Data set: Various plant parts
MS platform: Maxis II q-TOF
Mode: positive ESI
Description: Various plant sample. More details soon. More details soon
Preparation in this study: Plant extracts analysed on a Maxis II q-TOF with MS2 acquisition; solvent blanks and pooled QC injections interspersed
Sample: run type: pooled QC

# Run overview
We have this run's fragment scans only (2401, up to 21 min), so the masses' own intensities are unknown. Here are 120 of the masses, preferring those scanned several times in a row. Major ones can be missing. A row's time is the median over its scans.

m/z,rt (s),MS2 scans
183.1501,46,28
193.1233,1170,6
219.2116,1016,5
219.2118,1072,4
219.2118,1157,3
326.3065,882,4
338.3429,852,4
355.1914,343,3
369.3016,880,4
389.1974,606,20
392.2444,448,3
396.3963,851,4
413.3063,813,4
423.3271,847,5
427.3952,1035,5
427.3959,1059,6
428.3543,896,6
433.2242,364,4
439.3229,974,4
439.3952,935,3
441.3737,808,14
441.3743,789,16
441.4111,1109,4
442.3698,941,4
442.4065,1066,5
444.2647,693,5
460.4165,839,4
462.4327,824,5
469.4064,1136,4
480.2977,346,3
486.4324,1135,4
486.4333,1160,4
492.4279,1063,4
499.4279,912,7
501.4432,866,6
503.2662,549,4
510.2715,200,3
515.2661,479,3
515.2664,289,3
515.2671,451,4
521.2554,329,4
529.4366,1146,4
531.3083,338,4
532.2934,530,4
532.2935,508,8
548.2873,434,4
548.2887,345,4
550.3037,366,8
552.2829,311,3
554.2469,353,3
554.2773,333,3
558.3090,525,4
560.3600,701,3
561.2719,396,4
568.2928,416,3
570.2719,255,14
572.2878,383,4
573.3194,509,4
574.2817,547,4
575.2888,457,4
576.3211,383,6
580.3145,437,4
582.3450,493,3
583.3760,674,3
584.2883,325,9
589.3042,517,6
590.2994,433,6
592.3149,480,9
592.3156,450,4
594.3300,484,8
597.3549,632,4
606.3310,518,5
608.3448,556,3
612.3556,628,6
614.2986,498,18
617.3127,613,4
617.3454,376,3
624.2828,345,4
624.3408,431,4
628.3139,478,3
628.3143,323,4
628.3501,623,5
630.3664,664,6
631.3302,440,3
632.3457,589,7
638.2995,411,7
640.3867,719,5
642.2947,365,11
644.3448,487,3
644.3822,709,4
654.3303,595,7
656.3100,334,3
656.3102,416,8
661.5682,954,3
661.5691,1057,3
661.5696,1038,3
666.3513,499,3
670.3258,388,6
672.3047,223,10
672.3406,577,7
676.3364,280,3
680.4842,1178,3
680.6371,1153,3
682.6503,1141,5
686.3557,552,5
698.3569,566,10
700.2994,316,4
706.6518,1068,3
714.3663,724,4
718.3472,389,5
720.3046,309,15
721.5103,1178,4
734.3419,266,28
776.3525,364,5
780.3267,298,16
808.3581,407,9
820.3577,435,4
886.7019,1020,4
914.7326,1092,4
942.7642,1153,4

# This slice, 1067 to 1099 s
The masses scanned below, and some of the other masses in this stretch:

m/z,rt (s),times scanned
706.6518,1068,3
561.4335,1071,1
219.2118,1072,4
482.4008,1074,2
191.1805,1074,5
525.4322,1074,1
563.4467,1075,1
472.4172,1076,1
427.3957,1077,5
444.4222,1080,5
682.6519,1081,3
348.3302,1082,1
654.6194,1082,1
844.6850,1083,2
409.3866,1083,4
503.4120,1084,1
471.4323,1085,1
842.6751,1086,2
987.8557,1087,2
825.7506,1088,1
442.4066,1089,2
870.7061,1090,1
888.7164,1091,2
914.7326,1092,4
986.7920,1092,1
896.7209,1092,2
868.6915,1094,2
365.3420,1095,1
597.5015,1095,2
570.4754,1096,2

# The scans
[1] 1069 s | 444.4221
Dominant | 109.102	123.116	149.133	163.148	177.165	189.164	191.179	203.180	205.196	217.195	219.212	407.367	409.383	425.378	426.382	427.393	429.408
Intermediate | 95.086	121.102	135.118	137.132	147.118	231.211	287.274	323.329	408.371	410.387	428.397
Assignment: Mass differences fit NH3 to 427.393, H2O + NH3 to 409.383. Peaks explained: 409.383 C30H49+, 219.212 C16H27+. Likely formula C30H50O ([M+NH4]+, ion C30H54NO+). (p = 0.77)

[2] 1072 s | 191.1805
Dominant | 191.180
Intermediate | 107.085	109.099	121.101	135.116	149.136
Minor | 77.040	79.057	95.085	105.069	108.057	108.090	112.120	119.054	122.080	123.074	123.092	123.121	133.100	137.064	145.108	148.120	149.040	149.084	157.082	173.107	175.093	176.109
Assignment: Best ion formula, uncertain: C14H23+. (p = 0.88)

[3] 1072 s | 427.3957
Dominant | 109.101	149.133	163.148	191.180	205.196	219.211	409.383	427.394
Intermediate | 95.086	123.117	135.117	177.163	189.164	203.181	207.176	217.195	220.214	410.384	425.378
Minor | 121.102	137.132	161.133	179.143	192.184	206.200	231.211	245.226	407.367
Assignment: Mass differences fit H2O to 409.383. Best ion formula, uncertain: C30H51O+. A better scan would help confirm this. (p = 0.85)

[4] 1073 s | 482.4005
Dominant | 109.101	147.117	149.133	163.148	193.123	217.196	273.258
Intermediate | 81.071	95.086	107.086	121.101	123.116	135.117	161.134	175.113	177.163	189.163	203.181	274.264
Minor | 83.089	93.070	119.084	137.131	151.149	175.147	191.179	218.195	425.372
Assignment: Likely formula C32H48O2 ([M+NH4]+, ion C32H52NO2+). (p = 0.82)

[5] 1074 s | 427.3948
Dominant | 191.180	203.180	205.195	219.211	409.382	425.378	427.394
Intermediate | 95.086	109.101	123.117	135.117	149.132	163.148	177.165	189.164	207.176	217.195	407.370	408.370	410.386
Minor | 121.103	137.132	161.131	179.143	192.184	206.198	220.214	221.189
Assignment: Mass differences fit H2O to 409.382. Composition C30H51O+; not identified further. A better scan would help confirm this. (p = 0.97)

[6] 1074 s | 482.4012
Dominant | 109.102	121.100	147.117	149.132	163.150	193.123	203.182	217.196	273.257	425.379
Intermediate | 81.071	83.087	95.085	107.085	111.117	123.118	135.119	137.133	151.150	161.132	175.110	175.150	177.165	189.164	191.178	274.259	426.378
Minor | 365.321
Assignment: Fragment formulas: 273.257 C20H33+, 193.123 C12H17O2+, 147.117 C11H15+, 109.102 C8H13+. Likely formula C32H48O2 ([M+NH4]+, ion C32H52NO2+). (p = 0.81)

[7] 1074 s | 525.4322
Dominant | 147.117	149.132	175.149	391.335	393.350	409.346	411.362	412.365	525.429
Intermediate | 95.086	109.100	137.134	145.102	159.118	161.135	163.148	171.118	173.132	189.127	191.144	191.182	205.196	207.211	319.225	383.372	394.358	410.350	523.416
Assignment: Assigned product ions: 411.362 C29H47O+, 409.346 C29H45O+. Best ion formula, uncertain: C35H57O3+. (p = 0.56)

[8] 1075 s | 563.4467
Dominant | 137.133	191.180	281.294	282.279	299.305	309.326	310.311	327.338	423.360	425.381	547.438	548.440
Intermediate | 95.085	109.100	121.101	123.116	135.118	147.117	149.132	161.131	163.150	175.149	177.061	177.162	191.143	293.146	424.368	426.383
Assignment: Small ions: 135.118 C10H15+.

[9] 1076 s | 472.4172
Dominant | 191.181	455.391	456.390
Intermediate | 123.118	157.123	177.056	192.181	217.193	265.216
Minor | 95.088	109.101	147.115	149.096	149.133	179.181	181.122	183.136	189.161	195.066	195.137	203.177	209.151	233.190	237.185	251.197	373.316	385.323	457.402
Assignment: Mass differences fit NH3 to 455.391. Fragments: 455.391 C31H51O2+, 265.216 C17H29O2+, 191.181 C14H23+, 157.123 C9H17O2+. Best ion formula, uncertain: C31H54NO2+. (p = 0.52)

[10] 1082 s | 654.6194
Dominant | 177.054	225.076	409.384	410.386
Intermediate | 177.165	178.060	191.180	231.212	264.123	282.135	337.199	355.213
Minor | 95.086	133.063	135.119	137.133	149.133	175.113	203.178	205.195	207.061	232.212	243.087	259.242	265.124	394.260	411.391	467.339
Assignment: Small ions: 149.133 C11H17+, 137.133 C10H17+, 95.086 C7H11+.

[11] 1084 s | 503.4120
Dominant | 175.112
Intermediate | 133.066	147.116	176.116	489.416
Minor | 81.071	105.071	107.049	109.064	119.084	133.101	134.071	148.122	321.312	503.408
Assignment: Best ion formula, uncertain: C30H56NaO4+. This ion alone may not settle the call. (p = 0.53)

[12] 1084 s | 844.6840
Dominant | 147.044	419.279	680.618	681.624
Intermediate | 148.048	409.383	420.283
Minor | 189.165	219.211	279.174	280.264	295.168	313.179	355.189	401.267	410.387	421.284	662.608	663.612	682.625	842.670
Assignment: Best ion formula, uncertain: C48H92NO10+. The selected precursor is its M+2 isotope peak. (p = 0.60)

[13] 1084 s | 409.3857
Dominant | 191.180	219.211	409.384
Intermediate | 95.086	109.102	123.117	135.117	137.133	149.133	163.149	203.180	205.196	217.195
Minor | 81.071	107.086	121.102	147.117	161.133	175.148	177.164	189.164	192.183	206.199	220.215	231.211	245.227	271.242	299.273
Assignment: Composition C30H49+; not identified further. A better scan would help confirm this. (p = 0.96)

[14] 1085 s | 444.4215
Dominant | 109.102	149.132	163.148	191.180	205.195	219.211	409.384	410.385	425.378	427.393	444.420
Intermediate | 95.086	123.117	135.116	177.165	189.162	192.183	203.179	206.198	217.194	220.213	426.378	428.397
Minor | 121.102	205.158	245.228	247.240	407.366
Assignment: Mass differences fit NH3 to 427.393, H2O + NH3 to 409.384. Composition C30H54NO+; not identified further. A better scan would help confirm this. (p = 0.97).
Structure candidates for C30H50O [M+NH4]+, most likely first: 0.20 beta-amyrin, CC1(C)CCC2(C)CCC3(C)C(=CCC4C5(C)CCC(O)C(C)(C)C5CCC43C)C2C1; 0.04 CC(C)C1=C2CCC3(C)C(CCC4C5(C)CCC(O)C(C)(C)C5CCC43C)C2(C)CC1; 0.76 something else

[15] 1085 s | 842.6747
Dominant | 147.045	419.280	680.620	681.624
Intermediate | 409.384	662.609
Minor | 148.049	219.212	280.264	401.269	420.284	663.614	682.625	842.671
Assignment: Mass differences fit C6H10O5 to 680.620, C6H12O6 to 662.609. Composition C48H92NO10+; not identified further. A better scan would help confirm this. (p = 0.93)

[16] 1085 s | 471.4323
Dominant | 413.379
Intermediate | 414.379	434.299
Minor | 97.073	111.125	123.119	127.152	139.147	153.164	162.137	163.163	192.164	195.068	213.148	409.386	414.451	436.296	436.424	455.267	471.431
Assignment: Candidate ion formulas, none certain: C31H55N2O+ 0.21.

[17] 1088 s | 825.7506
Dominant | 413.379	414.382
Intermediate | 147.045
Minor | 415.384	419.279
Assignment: Best ion formula, uncertain: C58H97O2+. This ion alone may not settle the call. (p = 0.56)

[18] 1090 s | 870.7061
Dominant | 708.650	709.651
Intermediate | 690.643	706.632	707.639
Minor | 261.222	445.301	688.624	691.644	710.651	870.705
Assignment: Mass differences fit C6H10O5 to 708.650, C6H12O6 to 690.643. Likely formula C50H95NO10 ([M+H]+, ion C50H96NO10+). A better scan would help confirm this. (p = 0.70)

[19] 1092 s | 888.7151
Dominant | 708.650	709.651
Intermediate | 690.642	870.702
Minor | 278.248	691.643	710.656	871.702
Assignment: Mass differences fit H2O to 870.702, C6H12O6 to 708.650. Peaks explained: 870.702 C50H96NO10+, 708.650 C44H86NO5+, 690.642 C44H84NO4+. Likely the lipid HexCer 44:1;O5 (C50H97NO11, [M+H]+). (p = 0.81)

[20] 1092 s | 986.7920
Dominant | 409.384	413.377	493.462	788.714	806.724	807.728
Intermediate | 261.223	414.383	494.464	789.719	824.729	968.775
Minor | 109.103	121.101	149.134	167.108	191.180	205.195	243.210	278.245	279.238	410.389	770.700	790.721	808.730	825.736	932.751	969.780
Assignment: Mass differences fit H2O to 968.775, C6H12O6 to 806.724. Small ions: 149.134 C11H17+.

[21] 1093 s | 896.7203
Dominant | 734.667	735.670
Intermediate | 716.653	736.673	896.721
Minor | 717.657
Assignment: Mass differences fit C6H10O5 to 734.667, C6H12O6 to 716.653.

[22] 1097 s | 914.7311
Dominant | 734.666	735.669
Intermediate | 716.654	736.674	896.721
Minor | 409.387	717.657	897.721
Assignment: Mass differences fit H2O to 896.721, C6H12O6 to 734.666. Best ion formula, uncertain: C57H97NNaO6+. This ion alone may not settle the call. (p = 0.56)

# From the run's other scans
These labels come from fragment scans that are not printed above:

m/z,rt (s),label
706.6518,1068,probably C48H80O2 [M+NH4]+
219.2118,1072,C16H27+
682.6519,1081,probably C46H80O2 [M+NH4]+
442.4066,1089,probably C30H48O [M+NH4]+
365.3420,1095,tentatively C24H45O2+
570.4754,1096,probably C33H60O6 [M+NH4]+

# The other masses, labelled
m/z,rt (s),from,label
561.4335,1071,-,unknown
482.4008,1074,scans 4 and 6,probably C32H48O2 [M+NH4]+
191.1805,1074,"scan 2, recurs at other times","tentatively C14H23+ (perhaps background, or a peak's tail)"
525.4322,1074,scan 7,tentatively C35H57O3+
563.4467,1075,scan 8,unknown
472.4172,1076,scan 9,tentatively C31H54NO2+
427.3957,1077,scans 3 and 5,tentatively C30H51O+
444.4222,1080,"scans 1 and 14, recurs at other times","probably C30H50O [M+NH4]+ (perhaps background, or a peak's tail)"
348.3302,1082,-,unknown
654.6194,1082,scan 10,unknown
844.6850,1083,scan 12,perhaps an isotope peak of C48H92NO10+
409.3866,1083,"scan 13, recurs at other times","probably C30H49+ (perhaps background, or a peak's tail)"
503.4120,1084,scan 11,tentatively C30H56NaO4+
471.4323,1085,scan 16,unknown
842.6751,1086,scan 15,probably C48H92NO10+
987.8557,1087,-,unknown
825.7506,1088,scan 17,tentatively C58H97O2+
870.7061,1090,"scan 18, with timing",probably [M+H-H2O]+ of the molecule that gives 888.7164 (likely HexCer 44:1;O5)
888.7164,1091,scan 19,"likely HexCer 44:1;O5, C50H97NO11 [M+H]+"
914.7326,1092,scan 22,tentatively C57H97NNaO6+
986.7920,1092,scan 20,unknown
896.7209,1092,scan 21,unknown
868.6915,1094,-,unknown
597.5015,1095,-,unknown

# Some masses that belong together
- At 1091 s, 2 masses probably come from one molecule, likely HexCer 44:1;O5 (C50H97NO11): 888.7164 [M+H]+ and 870.7061 [M+H-H2O]+.